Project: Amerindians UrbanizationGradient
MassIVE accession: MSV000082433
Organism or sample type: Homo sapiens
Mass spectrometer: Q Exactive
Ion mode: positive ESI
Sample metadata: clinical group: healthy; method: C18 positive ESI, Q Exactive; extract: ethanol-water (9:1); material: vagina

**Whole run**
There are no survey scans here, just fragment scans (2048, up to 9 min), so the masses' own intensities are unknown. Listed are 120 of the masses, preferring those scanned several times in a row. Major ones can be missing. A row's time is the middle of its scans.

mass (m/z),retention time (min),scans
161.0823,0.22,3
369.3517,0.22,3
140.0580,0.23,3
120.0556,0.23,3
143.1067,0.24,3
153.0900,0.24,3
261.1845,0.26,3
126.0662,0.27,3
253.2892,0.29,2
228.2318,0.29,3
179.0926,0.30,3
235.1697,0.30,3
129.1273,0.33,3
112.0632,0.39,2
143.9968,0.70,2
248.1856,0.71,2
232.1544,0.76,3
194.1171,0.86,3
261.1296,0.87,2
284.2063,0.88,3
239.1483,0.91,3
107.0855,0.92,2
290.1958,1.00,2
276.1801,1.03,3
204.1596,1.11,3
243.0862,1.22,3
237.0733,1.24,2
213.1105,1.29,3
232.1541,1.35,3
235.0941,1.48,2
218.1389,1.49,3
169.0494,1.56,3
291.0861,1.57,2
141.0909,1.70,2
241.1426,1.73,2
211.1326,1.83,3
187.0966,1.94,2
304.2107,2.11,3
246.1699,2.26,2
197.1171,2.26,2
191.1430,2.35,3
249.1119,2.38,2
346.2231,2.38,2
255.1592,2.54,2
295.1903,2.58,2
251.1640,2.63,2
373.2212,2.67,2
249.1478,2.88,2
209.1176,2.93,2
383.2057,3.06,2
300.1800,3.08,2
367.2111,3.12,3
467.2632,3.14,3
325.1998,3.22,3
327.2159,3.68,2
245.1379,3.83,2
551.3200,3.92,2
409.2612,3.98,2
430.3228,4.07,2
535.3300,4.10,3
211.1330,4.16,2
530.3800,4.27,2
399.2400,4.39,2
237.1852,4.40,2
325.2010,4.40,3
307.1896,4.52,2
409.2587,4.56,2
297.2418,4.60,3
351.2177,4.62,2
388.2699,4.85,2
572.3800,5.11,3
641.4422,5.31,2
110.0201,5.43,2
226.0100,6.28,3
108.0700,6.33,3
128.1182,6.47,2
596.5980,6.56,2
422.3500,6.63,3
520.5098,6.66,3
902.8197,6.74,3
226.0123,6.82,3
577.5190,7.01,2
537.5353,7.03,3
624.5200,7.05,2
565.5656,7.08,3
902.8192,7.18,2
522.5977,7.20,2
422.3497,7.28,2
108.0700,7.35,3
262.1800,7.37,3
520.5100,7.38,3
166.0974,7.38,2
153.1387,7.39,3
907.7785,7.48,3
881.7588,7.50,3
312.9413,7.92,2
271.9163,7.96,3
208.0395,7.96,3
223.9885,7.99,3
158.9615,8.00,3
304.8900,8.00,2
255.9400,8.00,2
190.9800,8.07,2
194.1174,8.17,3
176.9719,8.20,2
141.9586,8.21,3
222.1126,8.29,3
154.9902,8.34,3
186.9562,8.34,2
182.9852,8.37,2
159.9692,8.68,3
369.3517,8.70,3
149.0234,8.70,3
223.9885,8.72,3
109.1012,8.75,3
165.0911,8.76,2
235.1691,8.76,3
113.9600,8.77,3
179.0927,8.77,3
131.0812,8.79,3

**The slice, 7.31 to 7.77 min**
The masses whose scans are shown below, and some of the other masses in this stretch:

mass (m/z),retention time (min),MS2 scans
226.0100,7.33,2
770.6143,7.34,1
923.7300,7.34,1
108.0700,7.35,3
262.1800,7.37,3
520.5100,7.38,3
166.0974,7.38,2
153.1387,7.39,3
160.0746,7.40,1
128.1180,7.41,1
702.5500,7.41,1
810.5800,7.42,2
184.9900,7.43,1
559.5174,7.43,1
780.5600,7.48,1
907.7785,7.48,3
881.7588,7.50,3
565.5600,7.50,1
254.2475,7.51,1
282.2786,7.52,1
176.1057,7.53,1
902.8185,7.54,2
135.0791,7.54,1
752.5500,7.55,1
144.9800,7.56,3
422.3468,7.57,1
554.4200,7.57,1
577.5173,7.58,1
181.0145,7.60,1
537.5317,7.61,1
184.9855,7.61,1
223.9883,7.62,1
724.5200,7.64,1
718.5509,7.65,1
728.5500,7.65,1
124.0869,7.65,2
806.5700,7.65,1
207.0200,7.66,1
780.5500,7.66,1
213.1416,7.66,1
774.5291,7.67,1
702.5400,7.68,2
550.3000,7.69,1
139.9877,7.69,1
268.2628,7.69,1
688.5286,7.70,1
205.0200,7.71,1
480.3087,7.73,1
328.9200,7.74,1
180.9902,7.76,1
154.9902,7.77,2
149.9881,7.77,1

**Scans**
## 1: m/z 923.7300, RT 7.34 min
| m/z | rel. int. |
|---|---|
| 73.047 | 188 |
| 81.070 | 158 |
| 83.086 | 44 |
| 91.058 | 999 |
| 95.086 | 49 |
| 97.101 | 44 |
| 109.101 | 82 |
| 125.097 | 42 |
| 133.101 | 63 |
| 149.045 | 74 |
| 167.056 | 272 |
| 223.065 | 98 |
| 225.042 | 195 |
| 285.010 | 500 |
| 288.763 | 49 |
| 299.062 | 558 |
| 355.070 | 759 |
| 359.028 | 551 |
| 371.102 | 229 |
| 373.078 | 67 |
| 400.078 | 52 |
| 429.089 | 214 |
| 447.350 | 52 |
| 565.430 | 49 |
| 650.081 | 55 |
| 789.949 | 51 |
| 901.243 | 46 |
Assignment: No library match. No formula scored well. By mass alone: 109.101 C8H13+, 81.070 C6H9+.

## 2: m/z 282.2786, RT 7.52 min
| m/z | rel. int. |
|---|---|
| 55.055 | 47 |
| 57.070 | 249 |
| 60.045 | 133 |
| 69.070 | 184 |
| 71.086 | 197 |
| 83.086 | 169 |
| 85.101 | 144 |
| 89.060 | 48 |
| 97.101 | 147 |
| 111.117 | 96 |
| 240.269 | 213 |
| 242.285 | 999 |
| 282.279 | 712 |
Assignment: Tentative composition C18H36NO+. Estimated probability 0.61.
Possible structures for C18H37NO2 [M+H-H2O]+ (probability):
N-[(2S,3R)-3-hydroxyhexadecan-2-yl]acetamide, CCCCCCCCCCCCCC(O)C(C)NC(C)=O, p=0.13
N-(16-hydroxyhexadecyl)acetamide, CC(=O)NCCCCCCCCCCCCCCCCO, p=0.05
N-(1-hydroxyhexadecan-2-yl)acetamide, CCCCCCCCCCCCCCC(CO)NC(C)=O, p=0.03
none of these, p=0.79
Assigned peaks:
282.279: precursor
240.269: C16H34N+
111.117: C8H15+
97.101: C7H13+
85.101: C6H13+
83.086: C6H11+
71.086: C5H11+
69.070: C5H9+
60.045: C2H6NO+
57.070: C4H9+
55.055: C4H7+

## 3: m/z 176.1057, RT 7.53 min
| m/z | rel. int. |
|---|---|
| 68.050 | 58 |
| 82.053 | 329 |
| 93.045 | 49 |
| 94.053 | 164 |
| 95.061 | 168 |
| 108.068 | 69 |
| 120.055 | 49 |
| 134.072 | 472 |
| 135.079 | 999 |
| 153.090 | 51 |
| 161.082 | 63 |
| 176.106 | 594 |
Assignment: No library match. No formula scored well. By mass alone: 68.050 C4H6N+.

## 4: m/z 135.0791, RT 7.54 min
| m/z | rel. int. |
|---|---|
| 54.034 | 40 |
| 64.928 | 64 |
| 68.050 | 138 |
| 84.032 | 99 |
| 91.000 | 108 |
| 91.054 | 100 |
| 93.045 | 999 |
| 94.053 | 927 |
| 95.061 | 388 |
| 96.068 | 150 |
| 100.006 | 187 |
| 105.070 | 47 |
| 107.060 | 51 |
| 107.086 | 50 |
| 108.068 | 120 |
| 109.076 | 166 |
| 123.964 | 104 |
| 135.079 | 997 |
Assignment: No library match. No formula scored well. Neutral losses: HCN to 108.068. By mass alone: 107.060 C6H7N2+, 95.061 C5H7N2+, 93.045 C5H5N2+, 91.054 C7H7+, 68.050 C4H6N+.

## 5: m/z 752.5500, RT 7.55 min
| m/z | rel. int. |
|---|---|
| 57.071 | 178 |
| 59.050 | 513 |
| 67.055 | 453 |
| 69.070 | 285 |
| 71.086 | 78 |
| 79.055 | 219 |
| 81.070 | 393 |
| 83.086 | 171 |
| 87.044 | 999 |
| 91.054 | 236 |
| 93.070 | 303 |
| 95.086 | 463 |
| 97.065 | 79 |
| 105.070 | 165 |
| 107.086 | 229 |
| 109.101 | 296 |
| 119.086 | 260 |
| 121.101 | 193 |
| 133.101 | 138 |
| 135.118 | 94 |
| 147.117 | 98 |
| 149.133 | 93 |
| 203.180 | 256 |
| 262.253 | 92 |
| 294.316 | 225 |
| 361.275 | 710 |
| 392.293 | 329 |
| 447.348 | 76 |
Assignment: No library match. Tentative formulas, best first: C39H78NO12+, score 0.23. By mass alone: 149.133 C11H17+, 147.117 C11H15+, 135.118 C10H15+, 119.086 C9H11+, 109.101 C8H13+, 107.086 C8H11+, 105.070 C8H9+, 97.065 C6H9O+, 95.086 C7H11+, 93.070 C7H9+, 91.054 C7H7+, 87.044 C4H7O2+, 83.086 C6H11+, 81.070 C6H9+, 79.055 C6H7+, 71.086 C5H11+, 69.070 C5H9+, 67.055 C5H7+, 59.050 C3H7O+, 57.071 C4H9+.

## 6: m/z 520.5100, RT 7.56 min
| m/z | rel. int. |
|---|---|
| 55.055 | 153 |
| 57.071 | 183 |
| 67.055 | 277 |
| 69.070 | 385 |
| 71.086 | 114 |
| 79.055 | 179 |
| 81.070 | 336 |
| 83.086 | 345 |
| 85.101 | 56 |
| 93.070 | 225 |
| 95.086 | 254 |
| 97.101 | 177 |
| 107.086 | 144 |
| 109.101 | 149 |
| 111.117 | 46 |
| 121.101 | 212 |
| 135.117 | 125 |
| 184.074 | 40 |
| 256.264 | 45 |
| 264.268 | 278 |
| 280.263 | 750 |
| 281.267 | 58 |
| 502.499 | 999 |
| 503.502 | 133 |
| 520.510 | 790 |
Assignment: Ion C34H66NO2+, likely [M+H-H2O]+ of C34H67NO3; structure open. Estimated probability 0.72.
Assigned peaks:
520.510: precursor
502.499: C34H64NO+
280.263: C18H34NO+
264.268: C18H34N+
256.264: C16H34NO+
135.117: C10H15+
111.117: C8H15+
109.101: C8H13+
107.086: C8H11+
97.101: C7H13+
95.086: C7H11+
93.070: C7H9+
85.101: C6H13+
83.086: C6H11+
81.070: C6H9+
79.055: C6H7+
71.086: C5H11+
69.070: C5H9+
67.055: C5H7+
57.071: C4H9+
55.055: C4H7+

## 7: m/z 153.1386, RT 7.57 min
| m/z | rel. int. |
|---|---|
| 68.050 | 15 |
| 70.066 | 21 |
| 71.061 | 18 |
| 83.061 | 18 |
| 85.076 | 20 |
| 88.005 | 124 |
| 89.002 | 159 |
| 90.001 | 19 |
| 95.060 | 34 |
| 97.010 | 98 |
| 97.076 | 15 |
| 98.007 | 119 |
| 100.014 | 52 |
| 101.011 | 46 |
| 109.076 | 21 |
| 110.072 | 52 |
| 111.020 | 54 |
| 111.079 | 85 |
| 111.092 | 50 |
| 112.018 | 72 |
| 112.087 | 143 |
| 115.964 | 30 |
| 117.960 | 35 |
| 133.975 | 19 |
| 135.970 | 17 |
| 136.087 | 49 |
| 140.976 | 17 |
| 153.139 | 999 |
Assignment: Composition C9H17N2+; not identified further. This scan alone may not settle the call.

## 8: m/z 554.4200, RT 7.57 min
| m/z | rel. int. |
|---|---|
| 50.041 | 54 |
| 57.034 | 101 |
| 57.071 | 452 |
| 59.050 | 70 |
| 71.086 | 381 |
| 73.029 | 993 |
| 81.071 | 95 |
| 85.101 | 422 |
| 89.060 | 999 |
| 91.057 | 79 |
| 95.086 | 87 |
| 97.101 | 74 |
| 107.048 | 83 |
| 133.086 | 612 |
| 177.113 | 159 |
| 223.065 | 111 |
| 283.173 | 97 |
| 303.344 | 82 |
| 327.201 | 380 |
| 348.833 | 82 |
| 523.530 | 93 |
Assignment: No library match. No formula scored well. By mass alone: 97.101 C7H13+, 95.086 C7H11+, 89.060 C4H9O2+, 85.101 C6H13+, 81.071 C6H9+, 73.029 C3H5O2+, 71.086 C5H11+, 59.050 C3H7O+, 57.071 C4H9+, 57.034 C3H5O+.

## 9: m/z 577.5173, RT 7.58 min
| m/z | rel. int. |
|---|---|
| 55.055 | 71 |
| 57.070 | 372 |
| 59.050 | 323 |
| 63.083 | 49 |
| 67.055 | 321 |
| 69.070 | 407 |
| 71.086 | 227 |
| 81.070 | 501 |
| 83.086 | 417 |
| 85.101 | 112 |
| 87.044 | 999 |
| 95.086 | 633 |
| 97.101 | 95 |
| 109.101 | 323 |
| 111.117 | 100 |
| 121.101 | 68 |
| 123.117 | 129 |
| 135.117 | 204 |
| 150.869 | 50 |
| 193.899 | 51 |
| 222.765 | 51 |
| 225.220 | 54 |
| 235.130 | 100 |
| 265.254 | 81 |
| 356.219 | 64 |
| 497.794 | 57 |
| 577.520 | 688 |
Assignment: Composition C37H69O4+; not identified further. Estimated probability 1.00. Class: Glycerolipids.
Assigned peaks:
577.520: precursor
265.254: C18H33O+
135.117: C10H15+
123.117: C9H15+
111.117: C8H15+
109.101: C8H13+
97.101: C7H13+
95.086: C7H11+
87.044: C4H7O2+
85.101: C6H13+
83.086: C6H11+
81.070: C6H9+
71.086: C5H11+
69.070: C5H9+
67.055: C5H7+
59.050: C3H7O+
57.070: C4H9+
55.055: C4H7+

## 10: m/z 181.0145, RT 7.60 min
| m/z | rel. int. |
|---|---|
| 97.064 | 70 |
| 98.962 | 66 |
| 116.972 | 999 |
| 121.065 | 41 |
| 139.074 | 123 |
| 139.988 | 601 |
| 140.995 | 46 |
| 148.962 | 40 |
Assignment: Reads as inorganic or metal-containing ion. Estimated probability 0.80.

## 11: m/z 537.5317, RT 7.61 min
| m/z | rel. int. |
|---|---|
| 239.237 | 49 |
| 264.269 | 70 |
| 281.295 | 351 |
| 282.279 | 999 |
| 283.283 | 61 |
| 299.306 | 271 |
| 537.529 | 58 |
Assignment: [M+H]+ of C34H68N2O2; probably N-[2-(hexadecanoylamino)ethyl]hexadecanamide, CCCCCCCCCCCCCCCC(=O)NCCNC(=O)CCCCCCCCCCCCCCC or a near isomer. Estimated probability 0.71. Class: Fatty Acyls.
Assigned peaks:
299.306: C18H39N2O+
282.279: C18H36NO+
281.295: C18H37N2+
264.269: C18H34N+
239.237: C16H31O+

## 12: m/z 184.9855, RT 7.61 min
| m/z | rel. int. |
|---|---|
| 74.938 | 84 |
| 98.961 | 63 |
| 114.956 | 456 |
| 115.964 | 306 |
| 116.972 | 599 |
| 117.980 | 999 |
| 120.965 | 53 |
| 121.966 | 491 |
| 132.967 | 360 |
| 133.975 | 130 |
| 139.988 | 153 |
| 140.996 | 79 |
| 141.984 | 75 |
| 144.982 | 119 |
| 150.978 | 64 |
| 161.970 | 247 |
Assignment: Reads as inorganic or metal-containing ion. Estimated probability 0.80.

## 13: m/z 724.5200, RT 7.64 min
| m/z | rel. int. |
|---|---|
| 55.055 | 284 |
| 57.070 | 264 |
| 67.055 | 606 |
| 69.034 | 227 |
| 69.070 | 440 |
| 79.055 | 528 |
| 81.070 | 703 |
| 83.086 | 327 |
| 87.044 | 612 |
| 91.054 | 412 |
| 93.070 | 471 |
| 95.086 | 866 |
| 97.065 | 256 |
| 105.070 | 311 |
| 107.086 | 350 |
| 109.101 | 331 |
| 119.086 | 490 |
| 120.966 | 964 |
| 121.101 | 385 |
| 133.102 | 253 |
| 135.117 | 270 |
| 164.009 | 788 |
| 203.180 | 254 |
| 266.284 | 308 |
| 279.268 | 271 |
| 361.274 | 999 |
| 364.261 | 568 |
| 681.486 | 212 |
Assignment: A weak lead: PE O-34:2, C39H76NO7P, [M+Na]+. Estimated probability 0.66.
Assigned peaks:
681.486: C37H71NaO7P+
361.274: C23H37O3+
279.268: C19H35O+
266.284: C18H36N+
203.180: C15H23+
164.009: C2H8NNaO4P+
135.117: C10H15+
119.086: C9H11+
109.101: C8H13+
107.086: C8H11+
105.070: C8H9+
97.065: C6H9O+
95.086: C7H11+
93.070: C7H9+
91.054: C7H7+
87.044: C4H7O2+
83.086: C6H11+
81.070: C6H9+
79.055: C6H7+
69.070: C5H9+
69.034: C4H5O+
67.055: C5H7+
57.070: C4H9+
55.055: C4H7+

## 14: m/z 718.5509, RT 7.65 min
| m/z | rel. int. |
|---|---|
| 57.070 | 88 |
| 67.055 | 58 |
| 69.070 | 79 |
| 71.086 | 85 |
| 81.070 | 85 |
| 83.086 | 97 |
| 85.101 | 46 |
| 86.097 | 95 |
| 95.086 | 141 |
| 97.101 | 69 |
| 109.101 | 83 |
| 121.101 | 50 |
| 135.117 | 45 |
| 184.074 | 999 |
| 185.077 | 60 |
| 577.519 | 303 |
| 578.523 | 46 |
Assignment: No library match. No formula scored well. By mass alone: 109.101 C8H13+, 97.101 C7H13+, 95.086 C7H11+, 86.097 C5H12N+, 83.086 C6H11+, 81.070 C6H9+, 71.086 C5H11+, 69.070 C5H9+, 67.055 C5H7+, 57.070 C4H9+.

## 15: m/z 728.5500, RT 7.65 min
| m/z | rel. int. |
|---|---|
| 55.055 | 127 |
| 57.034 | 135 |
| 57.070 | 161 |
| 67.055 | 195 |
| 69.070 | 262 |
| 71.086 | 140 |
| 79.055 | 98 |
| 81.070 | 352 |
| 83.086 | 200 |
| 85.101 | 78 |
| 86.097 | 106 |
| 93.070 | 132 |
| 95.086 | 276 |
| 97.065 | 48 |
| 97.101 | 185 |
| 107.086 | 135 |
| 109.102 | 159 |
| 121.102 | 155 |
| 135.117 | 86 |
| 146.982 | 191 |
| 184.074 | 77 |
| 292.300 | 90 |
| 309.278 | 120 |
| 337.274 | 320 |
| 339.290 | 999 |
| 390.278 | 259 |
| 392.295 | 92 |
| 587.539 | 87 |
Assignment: Tentative composition C41H77NO7P+. The selected precursor is its M+2 isotope peak. Estimated probability 0.50.

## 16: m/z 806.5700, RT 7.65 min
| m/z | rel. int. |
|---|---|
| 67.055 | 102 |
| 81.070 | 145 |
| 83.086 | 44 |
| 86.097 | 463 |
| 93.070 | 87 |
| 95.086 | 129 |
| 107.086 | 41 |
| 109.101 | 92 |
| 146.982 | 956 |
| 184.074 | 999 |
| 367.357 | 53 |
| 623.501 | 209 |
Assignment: Tentative composition C44H82NNaO8P+. Estimated probability 0.60. Class: Glycerophospholipids.
Assigned peaks:
367.357: C24H47O2+
146.982: C2H5NaO4P+
109.101: C8H13+
107.086: C8H11+
95.086: C7H11+
93.070: C7H9+
86.097: C5H12N+
83.086: C6H11+
81.070: C6H9+
67.055: C5H7+

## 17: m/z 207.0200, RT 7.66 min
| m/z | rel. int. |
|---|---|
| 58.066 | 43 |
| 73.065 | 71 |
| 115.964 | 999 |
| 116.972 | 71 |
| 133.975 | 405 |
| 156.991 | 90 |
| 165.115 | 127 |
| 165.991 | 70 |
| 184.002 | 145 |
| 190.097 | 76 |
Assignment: Reads as inorganic or metal-containing ion. This scan alone may not settle the call. Estimated probability 0.78.

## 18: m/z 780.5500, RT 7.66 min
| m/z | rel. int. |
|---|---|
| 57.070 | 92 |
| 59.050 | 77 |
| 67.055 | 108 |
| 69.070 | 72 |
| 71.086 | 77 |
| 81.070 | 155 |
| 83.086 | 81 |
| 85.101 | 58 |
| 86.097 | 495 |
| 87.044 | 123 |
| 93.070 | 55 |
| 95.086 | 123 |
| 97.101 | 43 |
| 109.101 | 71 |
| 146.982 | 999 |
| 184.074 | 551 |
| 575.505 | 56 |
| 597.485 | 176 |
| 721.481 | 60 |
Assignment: Ion C42H80NNaO8P+, likely [M+Na]+ of C42H80NO8P; structure open. Estimated probability 0.94. Class: Glycerophospholipids.
Assigned peaks:
721.481: C39H71NaO8P+
146.982: C2H5NaO4P+
109.101: C8H13+
97.101: C7H13+
95.086: C7H11+
93.070: C7H9+
87.044: C4H7O2+
86.097: C5H12N+
85.101: C6H13+
83.086: C6H11+
81.070: C6H9+
71.086: C5H11+
69.070: C5H9+
67.055: C5H7+
59.050: C3H7O+
57.070: C4H9+

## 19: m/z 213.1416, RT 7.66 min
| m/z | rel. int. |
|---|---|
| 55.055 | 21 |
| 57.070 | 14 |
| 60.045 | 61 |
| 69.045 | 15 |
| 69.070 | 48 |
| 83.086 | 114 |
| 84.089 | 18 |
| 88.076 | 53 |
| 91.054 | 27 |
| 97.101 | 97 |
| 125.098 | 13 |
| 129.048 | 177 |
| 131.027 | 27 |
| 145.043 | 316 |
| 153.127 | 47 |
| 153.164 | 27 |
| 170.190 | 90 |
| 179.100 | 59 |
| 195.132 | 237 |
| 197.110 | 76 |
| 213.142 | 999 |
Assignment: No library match. No formula scored well. Neutral losses: H2O to 195.132. By mass alone: 153.164 C11H21+, 97.101 C7H13+, 83.086 C6H11+, 69.070 C5H9+, 55.055 C4H7+.

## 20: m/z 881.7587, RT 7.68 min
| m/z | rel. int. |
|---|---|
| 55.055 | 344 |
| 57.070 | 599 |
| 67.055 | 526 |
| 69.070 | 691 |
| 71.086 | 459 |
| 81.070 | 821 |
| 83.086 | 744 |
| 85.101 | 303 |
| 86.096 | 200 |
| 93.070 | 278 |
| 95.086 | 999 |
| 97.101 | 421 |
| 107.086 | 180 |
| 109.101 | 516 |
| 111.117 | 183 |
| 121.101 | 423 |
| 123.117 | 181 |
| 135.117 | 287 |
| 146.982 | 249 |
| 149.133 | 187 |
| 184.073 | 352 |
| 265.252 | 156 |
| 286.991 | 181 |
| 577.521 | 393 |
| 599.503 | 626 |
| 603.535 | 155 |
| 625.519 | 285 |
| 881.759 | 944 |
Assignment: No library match. No formula scored well. By mass alone: 149.133 C11H17+, 135.117 C10H15+, 123.117 C9H15+, 111.117 C8H15+, 109.101 C8H13+, 107.086 C8H11+, 97.101 C7H13+, 95.086 C7H11+, 93.070 C7H9+, 86.096 C5H12N+, 85.101 C6H13+, 83.086 C6H11+, 81.070 C6H9+, 71.086 C5H11+, 69.070 C5H9+, 67.055 C5H7+, 57.070 C4H9+, 55.055 C4H7+.

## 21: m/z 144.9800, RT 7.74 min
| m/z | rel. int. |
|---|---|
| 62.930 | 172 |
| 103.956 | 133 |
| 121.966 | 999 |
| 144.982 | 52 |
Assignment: Reads as inorganic or metal-containing ion. This scan alone may not settle the call. Estimated probability 0.78.

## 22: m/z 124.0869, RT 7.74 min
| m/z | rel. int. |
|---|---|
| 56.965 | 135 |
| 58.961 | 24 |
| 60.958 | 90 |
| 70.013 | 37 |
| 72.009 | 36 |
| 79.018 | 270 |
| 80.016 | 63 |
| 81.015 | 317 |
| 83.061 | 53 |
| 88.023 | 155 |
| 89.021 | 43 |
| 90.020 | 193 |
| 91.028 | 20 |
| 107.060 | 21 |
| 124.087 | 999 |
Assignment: Tentative composition C6H10N3+. Much of the strong signal is not assigned to this ion.

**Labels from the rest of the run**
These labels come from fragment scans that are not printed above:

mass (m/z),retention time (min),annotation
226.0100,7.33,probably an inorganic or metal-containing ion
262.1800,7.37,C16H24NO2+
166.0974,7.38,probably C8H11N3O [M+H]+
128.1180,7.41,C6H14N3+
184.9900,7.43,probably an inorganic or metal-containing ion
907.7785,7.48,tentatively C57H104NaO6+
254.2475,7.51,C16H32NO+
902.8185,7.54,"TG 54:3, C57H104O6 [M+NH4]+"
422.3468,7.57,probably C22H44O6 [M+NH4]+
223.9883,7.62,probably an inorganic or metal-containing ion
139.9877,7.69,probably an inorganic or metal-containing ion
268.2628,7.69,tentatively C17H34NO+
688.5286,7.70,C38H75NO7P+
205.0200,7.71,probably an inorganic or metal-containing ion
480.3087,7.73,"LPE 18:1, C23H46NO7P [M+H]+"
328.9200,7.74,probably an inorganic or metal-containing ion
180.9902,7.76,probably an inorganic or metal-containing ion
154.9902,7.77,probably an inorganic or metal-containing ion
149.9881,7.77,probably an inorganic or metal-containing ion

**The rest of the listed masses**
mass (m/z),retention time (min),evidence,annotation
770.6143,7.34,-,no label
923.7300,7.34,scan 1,no label
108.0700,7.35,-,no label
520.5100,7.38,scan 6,probably C34H67NO3 [M+H-H2O]+
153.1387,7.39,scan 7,probably C9H17N2+
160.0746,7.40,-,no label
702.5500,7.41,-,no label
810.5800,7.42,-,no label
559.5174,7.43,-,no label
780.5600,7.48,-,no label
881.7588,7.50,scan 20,no label
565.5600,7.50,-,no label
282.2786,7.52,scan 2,tentatively C18H36NO+
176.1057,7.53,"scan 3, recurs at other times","no label (perhaps background, or a peak's tail)"
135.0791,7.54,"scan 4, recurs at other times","no label (perhaps background, or a peak's tail)"
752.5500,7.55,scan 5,no label
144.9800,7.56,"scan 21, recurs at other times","probably an inorganic or metal-containing ion (perhaps background, or a peak's tail)"
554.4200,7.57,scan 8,no label
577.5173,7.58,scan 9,C37H69O4+
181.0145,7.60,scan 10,probably an inorganic or metal-containing ion
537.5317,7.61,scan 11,"likely N-[2-(hexadecanoylamino)ethyl]hexadecanamide or an isomer, C34H68N2O2 [M+H]+, usually a lab contaminant"
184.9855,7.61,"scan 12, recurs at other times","probably an inorganic or metal-containing ion (perhaps background, or a peak's tail)"
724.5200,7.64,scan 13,"tentatively PE O-34:2, C39H76NO7P [M+Na]+"
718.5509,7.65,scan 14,no label
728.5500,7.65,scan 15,perhaps an isotope peak of C41H77NO7P+
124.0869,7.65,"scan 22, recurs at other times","tentatively C6H10N3+ (the spectrum may be mixed) (perhaps background, or a peak's tail)"
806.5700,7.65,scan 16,tentatively C44H82NNaO8P+
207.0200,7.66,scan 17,probably an inorganic or metal-containing ion
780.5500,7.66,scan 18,probably C42H80NO8P [M+Na]+
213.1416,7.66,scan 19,no label
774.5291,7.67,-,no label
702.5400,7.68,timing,probably [M+H]+ of the molecule that gives 724.5200 (tentatively PE O-34:2)
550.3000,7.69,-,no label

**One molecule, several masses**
- At 7.64 min, 2 masses probably come from one molecule, tentatively PE O-34:2 (C39H76NO7P): 724.5200 [M+Na]+ and 702.5400 [M+H]+.